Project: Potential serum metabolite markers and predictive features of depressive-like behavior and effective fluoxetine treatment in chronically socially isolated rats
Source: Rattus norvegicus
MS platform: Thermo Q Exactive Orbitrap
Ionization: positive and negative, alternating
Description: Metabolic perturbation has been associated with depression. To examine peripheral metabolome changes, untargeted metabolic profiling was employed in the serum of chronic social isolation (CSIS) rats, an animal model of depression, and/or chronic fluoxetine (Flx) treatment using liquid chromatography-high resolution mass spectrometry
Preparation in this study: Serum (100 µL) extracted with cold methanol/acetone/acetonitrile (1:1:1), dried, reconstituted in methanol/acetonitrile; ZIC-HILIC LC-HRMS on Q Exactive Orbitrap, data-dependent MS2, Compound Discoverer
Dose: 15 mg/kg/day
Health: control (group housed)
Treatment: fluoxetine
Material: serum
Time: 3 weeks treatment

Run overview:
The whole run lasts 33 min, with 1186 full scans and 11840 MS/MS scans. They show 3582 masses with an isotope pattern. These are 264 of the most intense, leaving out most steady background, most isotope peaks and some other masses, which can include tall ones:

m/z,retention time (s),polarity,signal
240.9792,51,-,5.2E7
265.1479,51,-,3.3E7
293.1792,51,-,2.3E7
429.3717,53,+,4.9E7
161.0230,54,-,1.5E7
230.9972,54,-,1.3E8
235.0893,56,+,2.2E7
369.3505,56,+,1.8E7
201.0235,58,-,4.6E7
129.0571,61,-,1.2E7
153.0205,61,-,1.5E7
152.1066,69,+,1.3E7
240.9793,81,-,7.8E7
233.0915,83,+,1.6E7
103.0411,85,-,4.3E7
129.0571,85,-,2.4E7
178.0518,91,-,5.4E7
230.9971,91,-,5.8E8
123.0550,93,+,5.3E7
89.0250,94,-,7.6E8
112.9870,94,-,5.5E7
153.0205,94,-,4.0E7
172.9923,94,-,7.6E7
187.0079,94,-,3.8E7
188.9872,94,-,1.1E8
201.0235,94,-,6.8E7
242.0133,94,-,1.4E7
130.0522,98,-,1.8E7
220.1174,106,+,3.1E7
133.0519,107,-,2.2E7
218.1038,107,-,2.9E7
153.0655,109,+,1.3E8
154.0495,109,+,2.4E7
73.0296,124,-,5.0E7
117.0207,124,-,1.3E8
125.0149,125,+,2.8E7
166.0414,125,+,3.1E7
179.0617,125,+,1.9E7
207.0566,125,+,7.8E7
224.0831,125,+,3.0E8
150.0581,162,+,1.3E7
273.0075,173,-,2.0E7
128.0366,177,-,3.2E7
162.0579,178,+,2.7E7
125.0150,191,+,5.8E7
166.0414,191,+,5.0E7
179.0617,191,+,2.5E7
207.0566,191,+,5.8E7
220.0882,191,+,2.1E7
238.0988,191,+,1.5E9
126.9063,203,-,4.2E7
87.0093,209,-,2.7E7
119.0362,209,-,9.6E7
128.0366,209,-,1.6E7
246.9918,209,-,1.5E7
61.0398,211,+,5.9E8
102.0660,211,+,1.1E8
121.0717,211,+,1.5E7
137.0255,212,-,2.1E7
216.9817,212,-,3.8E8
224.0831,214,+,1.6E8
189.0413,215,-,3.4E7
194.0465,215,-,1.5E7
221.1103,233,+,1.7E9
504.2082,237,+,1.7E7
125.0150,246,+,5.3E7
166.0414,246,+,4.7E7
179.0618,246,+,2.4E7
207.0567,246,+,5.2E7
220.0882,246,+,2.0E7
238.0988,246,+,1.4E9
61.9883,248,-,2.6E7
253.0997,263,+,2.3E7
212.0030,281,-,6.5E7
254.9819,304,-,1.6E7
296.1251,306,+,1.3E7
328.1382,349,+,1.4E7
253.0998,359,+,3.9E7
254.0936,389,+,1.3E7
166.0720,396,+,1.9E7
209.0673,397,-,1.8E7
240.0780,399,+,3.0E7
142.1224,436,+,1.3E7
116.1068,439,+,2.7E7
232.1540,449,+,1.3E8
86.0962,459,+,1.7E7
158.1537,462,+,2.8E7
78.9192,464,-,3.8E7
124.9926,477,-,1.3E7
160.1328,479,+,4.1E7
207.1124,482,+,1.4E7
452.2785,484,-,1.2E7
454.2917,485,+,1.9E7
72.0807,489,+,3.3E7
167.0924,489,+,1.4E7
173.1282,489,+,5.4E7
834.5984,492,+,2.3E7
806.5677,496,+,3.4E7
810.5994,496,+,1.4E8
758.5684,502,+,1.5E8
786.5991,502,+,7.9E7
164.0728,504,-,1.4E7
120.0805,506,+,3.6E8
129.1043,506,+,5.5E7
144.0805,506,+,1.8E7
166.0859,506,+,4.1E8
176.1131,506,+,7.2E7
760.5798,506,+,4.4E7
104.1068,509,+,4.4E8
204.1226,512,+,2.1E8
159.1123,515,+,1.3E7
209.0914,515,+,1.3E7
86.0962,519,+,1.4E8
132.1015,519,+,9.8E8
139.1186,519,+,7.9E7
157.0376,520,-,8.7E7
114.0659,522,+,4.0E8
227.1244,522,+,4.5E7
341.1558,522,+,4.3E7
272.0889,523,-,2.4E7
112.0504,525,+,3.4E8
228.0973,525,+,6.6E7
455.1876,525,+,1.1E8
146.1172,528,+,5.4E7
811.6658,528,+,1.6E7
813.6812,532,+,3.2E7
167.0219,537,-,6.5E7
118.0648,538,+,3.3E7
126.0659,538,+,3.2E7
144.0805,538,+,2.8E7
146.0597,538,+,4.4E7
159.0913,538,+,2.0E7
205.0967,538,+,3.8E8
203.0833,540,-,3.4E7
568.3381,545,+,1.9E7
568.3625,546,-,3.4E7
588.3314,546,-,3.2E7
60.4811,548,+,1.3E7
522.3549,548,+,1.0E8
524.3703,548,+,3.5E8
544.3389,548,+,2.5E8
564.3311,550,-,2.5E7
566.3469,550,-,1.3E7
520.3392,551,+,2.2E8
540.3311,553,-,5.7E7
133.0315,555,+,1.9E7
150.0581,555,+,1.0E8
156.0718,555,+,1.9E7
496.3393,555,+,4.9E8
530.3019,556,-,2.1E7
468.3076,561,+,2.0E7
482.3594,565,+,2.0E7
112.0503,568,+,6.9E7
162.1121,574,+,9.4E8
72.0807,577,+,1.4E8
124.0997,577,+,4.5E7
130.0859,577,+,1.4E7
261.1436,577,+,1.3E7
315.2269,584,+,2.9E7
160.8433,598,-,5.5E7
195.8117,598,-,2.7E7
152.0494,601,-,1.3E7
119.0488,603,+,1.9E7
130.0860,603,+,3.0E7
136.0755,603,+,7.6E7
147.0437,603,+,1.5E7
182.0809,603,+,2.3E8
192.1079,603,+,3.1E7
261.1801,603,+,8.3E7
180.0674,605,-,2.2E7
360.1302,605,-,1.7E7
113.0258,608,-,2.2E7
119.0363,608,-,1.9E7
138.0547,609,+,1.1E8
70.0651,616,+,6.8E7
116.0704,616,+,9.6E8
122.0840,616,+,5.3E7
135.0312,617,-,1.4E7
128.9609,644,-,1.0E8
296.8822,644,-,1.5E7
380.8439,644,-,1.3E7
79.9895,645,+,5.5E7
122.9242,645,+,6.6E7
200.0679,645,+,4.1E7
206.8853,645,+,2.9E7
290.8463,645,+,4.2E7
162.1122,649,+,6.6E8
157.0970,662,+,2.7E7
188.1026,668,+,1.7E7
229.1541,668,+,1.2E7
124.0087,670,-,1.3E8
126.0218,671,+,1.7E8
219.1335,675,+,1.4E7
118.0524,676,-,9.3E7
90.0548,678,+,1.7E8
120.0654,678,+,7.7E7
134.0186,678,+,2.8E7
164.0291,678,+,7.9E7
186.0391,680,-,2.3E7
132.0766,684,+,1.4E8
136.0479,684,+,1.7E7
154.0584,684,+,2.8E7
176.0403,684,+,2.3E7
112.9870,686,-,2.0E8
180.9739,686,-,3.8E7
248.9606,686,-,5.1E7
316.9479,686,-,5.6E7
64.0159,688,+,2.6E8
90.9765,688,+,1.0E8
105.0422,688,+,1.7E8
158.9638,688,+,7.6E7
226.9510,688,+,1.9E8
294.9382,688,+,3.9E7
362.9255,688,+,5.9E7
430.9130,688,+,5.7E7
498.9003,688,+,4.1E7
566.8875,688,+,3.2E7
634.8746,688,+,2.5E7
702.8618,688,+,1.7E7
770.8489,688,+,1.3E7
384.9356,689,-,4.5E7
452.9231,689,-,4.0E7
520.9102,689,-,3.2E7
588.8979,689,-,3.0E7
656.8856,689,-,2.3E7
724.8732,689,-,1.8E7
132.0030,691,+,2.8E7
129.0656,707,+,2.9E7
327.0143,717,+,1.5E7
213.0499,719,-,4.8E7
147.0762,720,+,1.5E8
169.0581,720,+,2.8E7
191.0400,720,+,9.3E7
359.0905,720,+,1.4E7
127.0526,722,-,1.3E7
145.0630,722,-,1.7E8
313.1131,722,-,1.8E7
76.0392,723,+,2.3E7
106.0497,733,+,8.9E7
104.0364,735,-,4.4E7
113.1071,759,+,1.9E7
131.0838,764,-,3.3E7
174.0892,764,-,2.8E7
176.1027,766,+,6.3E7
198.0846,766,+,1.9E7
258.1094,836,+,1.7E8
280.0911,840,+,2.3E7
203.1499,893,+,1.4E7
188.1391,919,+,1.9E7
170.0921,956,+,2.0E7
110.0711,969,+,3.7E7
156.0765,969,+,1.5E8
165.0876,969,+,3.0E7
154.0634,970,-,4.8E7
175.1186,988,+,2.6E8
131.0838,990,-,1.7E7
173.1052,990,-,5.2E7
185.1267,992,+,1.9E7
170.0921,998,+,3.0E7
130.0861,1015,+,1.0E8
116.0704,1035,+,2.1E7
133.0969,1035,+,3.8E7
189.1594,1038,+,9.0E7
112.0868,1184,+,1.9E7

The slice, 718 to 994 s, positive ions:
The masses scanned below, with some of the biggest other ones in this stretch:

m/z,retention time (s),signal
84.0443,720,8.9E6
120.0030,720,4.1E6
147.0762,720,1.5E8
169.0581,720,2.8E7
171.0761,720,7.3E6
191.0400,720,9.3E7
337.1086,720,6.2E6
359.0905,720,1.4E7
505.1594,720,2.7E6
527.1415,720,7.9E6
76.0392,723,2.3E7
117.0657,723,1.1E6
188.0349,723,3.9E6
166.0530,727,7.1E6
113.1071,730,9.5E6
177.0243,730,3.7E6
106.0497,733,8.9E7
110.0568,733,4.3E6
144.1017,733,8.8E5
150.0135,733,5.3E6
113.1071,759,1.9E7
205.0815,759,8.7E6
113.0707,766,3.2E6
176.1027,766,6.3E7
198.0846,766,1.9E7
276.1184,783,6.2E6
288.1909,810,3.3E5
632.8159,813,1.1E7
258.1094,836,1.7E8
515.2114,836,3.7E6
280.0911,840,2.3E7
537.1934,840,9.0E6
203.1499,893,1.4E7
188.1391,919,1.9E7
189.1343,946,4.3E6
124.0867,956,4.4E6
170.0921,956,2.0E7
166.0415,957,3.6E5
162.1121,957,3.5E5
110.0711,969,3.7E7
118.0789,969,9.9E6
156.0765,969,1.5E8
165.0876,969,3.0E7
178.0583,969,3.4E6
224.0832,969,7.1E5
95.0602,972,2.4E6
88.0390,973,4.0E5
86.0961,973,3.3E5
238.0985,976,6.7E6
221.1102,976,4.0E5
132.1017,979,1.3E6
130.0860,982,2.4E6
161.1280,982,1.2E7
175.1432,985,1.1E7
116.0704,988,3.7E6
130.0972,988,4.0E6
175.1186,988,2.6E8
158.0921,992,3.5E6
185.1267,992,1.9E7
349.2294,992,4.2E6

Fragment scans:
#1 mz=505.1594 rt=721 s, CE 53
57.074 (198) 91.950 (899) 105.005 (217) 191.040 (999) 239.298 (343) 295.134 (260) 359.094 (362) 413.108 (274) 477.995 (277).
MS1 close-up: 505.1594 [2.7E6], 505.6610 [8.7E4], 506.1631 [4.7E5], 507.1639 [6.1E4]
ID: Formula: undetermined. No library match.

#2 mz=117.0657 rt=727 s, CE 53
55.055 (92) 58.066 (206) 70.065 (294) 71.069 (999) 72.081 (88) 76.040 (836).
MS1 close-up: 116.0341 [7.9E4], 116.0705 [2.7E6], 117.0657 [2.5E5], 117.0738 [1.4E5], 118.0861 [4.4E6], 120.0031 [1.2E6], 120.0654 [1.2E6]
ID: The ion is C4H9N2O2+.

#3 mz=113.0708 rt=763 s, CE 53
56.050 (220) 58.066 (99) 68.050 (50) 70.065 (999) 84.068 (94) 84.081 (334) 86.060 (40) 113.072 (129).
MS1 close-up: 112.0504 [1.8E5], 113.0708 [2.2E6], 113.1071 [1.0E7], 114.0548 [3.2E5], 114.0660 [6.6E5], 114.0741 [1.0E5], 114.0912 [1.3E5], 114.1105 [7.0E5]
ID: Ion C5H9N2O+, likely [M+H]+ of C5H8N2O; structure open. (p = 0.84) The spectrum may be mixed.
Fragment ions:
  113.072: precursor
  86.060: C4H8NO+
  70.065: C4H8N+
  68.050: C4H6N+
  58.066: C3H8N+
  56.050: C3H6N+

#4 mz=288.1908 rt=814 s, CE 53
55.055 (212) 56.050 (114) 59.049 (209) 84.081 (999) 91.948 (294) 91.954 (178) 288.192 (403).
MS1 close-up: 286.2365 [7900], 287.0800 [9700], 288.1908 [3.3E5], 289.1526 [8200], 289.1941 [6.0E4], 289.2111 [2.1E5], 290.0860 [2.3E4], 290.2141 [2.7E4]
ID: Best ion formula, uncertain: C13H26N3O4+. A better scan would help confirm this. (p = 0.82).
Fragment ions:
  288.192: precursor
  84.081: C5H10N+
  59.049: C3H7O+
  56.050: C3H6N+
  55.055: C4H7+
Structure candidates for C13H25N3O4 [M+H]+, most likely first:
  COCC(=O)NCC1OCC(NC2CCNCC2)C1O 17%
  none of these 83%

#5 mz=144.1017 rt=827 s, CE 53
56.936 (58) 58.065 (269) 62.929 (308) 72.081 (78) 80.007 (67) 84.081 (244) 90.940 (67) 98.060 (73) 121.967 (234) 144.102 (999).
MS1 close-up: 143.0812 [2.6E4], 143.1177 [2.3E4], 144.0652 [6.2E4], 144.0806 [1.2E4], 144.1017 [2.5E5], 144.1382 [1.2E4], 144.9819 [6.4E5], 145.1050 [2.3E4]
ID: The ion is C7H14NO2+.

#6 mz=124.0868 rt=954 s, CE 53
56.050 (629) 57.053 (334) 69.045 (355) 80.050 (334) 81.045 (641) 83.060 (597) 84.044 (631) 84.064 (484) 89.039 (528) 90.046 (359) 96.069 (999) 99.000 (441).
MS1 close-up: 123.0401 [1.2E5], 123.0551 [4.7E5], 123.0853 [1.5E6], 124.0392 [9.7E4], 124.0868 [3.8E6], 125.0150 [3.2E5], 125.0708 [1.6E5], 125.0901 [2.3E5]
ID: The ion is C6H10N3+. (p = 0.99).
Fragment ions:
  83.060: C4H7N2+
  81.045: C4H5N2+
  80.050: C5H6N+
  69.045: C3H5N2+
  56.050: C3H6N+

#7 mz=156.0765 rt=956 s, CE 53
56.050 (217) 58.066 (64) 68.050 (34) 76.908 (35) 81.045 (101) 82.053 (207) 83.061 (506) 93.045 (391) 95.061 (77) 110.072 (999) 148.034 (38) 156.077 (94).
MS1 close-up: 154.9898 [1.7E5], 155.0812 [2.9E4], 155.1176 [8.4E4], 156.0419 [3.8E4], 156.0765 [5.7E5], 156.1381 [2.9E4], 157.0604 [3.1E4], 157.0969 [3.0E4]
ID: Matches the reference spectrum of histidine. Formula C6H9N3O2, ion [M+H]+, structure NC(Cc1cnc[nH]1)C(=O)O.
Fragment ions:
  156.077: precursor
  110.072: C5H8N3+ histidine immonium
  95.061: C5H7N2+
  93.045: C5H5N2+
  83.061: C4H7N2+ (piece *Cc1cnc[nH]1)
  81.045: C4H5N2+ (piece *Cc1cnc[nH]1)
  68.050: C4H6N+
  56.050: C3H6N+

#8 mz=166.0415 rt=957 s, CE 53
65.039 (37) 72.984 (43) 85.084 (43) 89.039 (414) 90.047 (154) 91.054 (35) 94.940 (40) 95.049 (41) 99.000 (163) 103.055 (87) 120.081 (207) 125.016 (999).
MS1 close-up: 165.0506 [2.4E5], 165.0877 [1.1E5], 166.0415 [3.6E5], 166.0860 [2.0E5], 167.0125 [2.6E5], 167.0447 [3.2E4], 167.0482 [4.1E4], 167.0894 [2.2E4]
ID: The ion is C9H9ClN+. (p = 0.99).
Fragment ions:
  125.016: C7H6Cl+
  103.055: C8H7+
  99.000: C5H4Cl+
  90.047: C7H6+•
  89.039: C7H5+
  72.984: C3H2Cl+

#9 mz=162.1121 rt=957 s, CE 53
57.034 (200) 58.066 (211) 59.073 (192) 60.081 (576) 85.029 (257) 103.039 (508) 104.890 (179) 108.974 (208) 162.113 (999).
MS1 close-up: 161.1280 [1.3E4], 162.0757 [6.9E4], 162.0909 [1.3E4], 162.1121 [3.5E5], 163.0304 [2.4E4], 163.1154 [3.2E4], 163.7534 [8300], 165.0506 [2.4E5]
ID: The ion is C7H16NO3+. (p = 1.00).
Fragment ions:
  162.113: precursor
  103.039: C4H7O3+
  85.029: C4H5O2+
  60.081: C3H10N+
  58.066: C3H8N+
  57.034: C3H5O+

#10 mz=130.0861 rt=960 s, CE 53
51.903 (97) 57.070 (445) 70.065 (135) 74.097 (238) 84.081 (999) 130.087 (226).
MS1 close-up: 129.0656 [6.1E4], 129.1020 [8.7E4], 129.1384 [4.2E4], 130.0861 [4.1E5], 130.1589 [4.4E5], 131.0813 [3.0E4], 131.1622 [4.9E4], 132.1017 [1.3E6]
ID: The ion is C6H12NO2+. (p = 1.00).
Fragment ions:
  130.087: precursor
  84.081: C5H10N+
  74.097: C4H12N+
  70.065: C4H8N+
  57.070: C4H9+
Structure candidates for C6H11NO2 [M+H]+, most likely first:
  Pipecolic acid, O=C(O)C1CCCCN1 34%
  none of these 66%

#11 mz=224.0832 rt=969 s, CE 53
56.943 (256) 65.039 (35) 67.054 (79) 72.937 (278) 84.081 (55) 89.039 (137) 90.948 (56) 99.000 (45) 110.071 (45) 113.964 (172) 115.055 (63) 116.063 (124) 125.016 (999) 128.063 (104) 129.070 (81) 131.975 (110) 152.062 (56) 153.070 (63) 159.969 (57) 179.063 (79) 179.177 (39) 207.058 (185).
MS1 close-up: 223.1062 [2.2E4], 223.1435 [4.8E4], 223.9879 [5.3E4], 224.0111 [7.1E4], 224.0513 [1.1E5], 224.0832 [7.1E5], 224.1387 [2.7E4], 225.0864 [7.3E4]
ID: The ion is C12H15ClNO+. (p = 1.00). Class: Benzene and substituted derivatives.
Fragment ions:
  207.058: C12H12ClO+
  179.063: C11H12Cl+
  129.070: C10H9+
  128.063: C10H8+•
  125.016: C7H6Cl+
  116.063: C9H8+•
  115.055: C9H7+
  99.000: C5H4Cl+
  89.039: C7H5+
  84.081: C5H10N+
  67.054: C5H7+

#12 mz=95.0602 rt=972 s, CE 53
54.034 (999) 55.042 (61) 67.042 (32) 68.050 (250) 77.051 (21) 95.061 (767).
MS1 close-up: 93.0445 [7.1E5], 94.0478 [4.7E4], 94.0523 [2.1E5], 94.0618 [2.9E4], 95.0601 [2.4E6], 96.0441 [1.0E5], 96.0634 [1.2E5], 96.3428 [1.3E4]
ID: The ion is C5H7N2+. (p = 1.00).
Fragment ions:
  95.061: precursor
  68.050: C4H6N+
  54.034: C3H4N+

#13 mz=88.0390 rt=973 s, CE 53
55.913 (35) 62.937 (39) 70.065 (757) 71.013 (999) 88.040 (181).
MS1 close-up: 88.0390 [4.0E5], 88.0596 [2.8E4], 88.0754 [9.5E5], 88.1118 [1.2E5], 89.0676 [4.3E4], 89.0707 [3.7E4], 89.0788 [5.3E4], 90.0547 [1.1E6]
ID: The ion is C3H6NO2+. (p = 1.00).
Fragment ions:
  88.040: precursor
  71.013: C3H3O2+

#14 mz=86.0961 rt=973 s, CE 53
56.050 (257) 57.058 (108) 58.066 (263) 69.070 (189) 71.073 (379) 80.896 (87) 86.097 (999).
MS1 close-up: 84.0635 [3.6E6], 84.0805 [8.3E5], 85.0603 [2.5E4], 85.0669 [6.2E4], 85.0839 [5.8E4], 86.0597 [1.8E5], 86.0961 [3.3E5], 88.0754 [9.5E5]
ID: The ion is C5H12N+. (p = 1.00).
Fragment ions:
  86.097: precursor
  69.070: C5H9+
  58.066: C3H8N+
  56.050: C3H6N+

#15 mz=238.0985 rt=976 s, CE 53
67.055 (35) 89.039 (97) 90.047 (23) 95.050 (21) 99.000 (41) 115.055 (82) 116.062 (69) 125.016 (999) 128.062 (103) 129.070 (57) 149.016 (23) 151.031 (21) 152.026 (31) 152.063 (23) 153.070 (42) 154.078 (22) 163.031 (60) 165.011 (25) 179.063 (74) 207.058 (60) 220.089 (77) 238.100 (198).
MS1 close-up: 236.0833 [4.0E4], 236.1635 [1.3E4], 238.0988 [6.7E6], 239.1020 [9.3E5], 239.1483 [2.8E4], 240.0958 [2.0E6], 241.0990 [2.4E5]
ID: Putatively Ketamine (C13H16ClNO, [M+H]+): CNC1(c2ccccc2Cl)CCCCC1=O.
Fragment ions:
  238.100: precursor
  165.011: C9H6ClO+
  163.031: C10H8Cl+
  152.026: C8H7ClN+
  151.031: C9H8Cl+
  149.016: C9H6Cl+
  129.070: C10H9+
  128.062: C10H8+•
  125.016: C7H6Cl+ chlorobenzyl
  115.055: C9H7+
  99.000: C5H4Cl+
  89.039: C7H5+
  67.055: C5H7+

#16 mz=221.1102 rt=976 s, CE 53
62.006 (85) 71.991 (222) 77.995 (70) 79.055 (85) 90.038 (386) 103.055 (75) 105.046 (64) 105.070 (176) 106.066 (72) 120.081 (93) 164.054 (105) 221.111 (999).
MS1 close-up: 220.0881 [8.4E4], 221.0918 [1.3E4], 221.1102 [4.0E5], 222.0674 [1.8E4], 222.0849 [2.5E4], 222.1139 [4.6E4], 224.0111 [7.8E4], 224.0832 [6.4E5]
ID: Formula C12H16N2S, ion [M+H]+. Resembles Xylazine (c1(NC2=NCCCS2)c(C)cccc1C) but not peak for peak; possibly an isomer.
Fragment ions:
  221.111: precursor
  164.054: C9H10NS+
  120.081: C8H10N+
  106.066: C7H8N+
  105.070: C8H9+
  103.055: C8H7+
  90.038: C3H8NS+
  79.055: C6H7+
  71.991: C2H2NS+
  62.006: CH4NS+

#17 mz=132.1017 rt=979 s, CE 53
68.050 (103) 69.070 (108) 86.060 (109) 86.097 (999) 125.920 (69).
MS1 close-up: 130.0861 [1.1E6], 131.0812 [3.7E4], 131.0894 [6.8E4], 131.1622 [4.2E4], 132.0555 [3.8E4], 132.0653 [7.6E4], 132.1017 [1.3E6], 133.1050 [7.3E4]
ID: Ion C6H14NO2+, likely [M+H]+ of C6H13NO2; structure open. (p = 0.83).
Fragment ions:
  86.097: C5H12N+
  86.060: C4H8NO+
  69.070: C5H9+
  68.050: C4H6N+
Structure candidates for C6H13NO2 [M+H]+, most likely first:
  Leucine, CC(C)CC(N)C(=O)O 27%
  none of these 73%

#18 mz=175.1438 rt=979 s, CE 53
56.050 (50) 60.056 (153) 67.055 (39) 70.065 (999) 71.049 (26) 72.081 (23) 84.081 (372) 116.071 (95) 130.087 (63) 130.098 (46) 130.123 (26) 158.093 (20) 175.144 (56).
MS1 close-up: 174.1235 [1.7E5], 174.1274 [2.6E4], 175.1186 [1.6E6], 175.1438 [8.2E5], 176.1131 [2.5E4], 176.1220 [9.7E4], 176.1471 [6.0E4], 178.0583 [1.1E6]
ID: The ion is C8H19N2O2+. (p = 1.00). Class: Carboxylic acids and derivatives.
Fragment ions:
  175.144: precursor
  130.087: C6H12NO2+
  116.071: C5H10NO2+
  84.081: C5H10N+
  70.065: C4H8N+
  56.050: C3H6N+

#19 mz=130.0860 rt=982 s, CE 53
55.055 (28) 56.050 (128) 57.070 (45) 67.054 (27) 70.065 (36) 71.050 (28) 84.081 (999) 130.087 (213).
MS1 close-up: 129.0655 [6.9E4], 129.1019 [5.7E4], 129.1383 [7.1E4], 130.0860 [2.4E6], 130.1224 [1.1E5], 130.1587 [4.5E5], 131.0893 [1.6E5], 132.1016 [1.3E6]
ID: Ion C6H12NO2+, likely [M+H]+ of C6H11NO2; structure open. (p = 0.96).
Fragment ions:
  130.087: precursor
  84.081: C5H10N+
  57.070: C4H9+
  56.050: C3H6N+
Structure candidates for C6H11NO2 [M+H]+, most likely first:
  Pipecolic acid, O=C(O)C1CCCCN1 15%
  none of these 85%

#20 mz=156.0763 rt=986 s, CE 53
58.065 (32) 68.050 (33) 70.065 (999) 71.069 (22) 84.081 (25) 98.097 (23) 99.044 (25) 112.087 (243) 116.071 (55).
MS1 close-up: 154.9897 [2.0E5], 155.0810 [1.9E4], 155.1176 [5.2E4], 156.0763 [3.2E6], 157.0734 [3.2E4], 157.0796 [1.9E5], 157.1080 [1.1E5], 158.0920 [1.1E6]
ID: The ion is C6H10N3O2+. (p = 0.99).
Fragment ions:
  116.071: C5H10NO2+
  112.087: C5H10N3+
  70.065: C4H8N+

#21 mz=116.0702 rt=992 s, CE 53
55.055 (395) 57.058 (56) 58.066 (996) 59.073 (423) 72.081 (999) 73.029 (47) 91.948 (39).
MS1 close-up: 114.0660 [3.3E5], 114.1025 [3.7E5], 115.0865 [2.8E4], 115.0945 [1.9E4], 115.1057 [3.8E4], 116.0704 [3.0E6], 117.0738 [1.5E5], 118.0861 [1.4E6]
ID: The ion is C5H10NO2+. (p = 0.98).
Fragment ions:
  73.029: C3H5O2+
  72.081: C4H10N+
  58.066: C3H8N+
  55.055: C4H7+

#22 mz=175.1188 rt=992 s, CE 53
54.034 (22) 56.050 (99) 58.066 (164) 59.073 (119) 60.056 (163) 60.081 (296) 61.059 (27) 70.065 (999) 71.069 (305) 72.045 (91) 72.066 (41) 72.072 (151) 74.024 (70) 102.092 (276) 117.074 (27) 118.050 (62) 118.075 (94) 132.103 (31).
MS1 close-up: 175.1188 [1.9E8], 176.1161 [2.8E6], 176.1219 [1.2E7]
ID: The ion is C6H15N4O2+. (p = 1.00).
Fragment ions:
  102.092: C5H12NO+
  74.024: C2H4NO2+
  72.045: C3H6NO+
  70.065: C4H8N+
  60.081: C3H10N+
  58.066: C3H8N+
  56.050: C3H6N+
Structure candidates for C6H15N4O2 [M]+, most likely first:
  C[N+](C)(C)C(NC(=N)N)C(=O)O (in silico) 10%
  none of these 90%

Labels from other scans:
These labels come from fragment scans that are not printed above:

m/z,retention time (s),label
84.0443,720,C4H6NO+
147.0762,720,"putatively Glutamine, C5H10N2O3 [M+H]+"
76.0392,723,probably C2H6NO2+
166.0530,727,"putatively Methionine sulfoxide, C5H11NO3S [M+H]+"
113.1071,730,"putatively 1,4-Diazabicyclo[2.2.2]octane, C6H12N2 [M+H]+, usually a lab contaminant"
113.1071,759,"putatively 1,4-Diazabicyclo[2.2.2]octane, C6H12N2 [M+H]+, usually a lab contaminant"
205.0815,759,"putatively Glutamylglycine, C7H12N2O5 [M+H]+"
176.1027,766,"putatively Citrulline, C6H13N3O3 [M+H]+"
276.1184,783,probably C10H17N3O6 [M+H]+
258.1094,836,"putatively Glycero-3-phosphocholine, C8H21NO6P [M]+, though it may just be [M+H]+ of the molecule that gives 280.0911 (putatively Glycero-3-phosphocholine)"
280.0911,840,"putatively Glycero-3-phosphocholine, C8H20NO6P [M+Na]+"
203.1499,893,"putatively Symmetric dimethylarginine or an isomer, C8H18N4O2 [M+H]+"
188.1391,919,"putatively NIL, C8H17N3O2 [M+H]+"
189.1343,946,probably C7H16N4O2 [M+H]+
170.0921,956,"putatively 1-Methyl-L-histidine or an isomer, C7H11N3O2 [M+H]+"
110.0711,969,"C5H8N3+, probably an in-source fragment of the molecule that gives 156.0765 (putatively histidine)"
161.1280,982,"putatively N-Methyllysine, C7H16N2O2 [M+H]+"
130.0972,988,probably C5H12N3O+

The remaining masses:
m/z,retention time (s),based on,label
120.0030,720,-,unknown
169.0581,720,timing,probably [M+Na]+ of the molecule that gives 147.0762 (putatively Glutamine)
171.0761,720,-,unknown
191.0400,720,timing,probably [M+2Na-H]+ of the molecule that gives 147.0762 (putatively Glutamine)
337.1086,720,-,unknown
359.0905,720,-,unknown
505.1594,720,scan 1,unknown
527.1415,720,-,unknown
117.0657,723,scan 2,probably C4H9N2O2+
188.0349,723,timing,probably [M+Na]+ of the molecule that gives 166.0530 (putatively Methionine sulfoxide)
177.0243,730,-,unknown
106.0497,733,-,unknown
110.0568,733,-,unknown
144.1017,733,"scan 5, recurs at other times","probably C7H14NO2+ (perhaps background, or a peak's tail)"
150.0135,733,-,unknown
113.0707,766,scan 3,probably C5H8N2O [M+H]+ (the spectrum may be mixed)
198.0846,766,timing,probably [M+Na]+ of the molecule that gives 176.1027 (putatively Citrulline)
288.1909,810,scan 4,tentatively C13H26N3O4+
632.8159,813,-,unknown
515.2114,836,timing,probably [2M+H]+ of the molecule that gives 280.0911 (putatively Glycero-3-phosphocholine)
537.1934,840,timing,probably [2M+Na]+ of the molecule that gives 280.0911 (putatively Glycero-3-phosphocholine)
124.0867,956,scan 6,C6H10N3+
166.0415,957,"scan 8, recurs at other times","C9H9ClN+ (perhaps background, or a peak's tail)"
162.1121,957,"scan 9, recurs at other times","C7H16NO3+ (perhaps background, or a peak's tail)"
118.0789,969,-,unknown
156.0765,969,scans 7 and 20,"putatively histidine, C6H9N3O2 [M+H]+"
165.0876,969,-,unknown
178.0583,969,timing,probably [M+Na]+ of the molecule that gives 156.0765 (putatively histidine)
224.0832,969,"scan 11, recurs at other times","C12H15ClNO+ (perhaps background, or a peak's tail)"
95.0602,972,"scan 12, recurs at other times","C5H7N2+ (perhaps background, or a peak's tail)"
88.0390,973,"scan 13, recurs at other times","C3H6NO2+ (perhaps background, or a peak's tail)"
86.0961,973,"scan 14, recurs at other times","C5H12N+ (perhaps background, or a peak's tail)"
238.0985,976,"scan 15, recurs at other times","putatively Ketamine, C13H16ClNO [M+H]+ (perhaps background, or a peak's tail)"
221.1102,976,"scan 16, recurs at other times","tentatively Xylazine or an isomer, C12H16N2S [M+H]+ (perhaps background, or a peak's tail)"
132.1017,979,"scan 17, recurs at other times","probably C6H13NO2 [M+H]+ (perhaps background, or a peak's tail)"
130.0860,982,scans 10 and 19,probably C6H11NO2 [M+H]+
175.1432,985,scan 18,C8H19N2O2+
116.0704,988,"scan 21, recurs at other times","C5H10NO2+ (perhaps background, or a peak's tail)"
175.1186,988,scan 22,"C6H15N4O2+, which with 349.2294 and 158.0921 fits [M+H]+ of C6H14N4O2"
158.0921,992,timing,probably [M+H-NH3]+ of the molecule that gives 175.1186 (C6H14N4O2)
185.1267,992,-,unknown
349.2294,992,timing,probably [2M+H]+ of the molecule that gives 175.1186 (C6H14N4O2)

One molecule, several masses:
- At 720 s, 3 masses probably come from one molecule, putatively Glutamine (C5H10N2O3): 147.0762 [M+H]+, 169.0581 [M+Na]+ and 191.0400 [M+2Na-H]+.
- At 727 s, 2 masses probably come from one molecule, putatively Methionine sulfoxide (C5H11NO3S): 166.0530 [M+H]+ and 188.0349 [M+Na]+.
- At 766 s, 2 masses probably come from one molecule, putatively Citrulline (C6H13N3O3): 176.1027 [M+H]+ and 198.0846 [M+Na]+.
- At 840 s, 3 masses probably come from one molecule, putatively Glycero-3-phosphocholine (C8H20NO6P): 280.0911 [M+Na]+, 515.2114 [2M+H]+ and 537.1934 [2M+Na]+.
- At 969 s, 3 masses probably come from one molecule, putatively histidine (C6H9N3O2): 156.0765 [M+H]+, 178.0583 [M+Na]+ and 110.0711 fragment.
- At 988 s, 3 masses probably come from one molecule, C6H14N4O2: 175.1186 [M+H]+, 349.2294 [2M+H]+ and 158.0921 [M+H-NH3]+.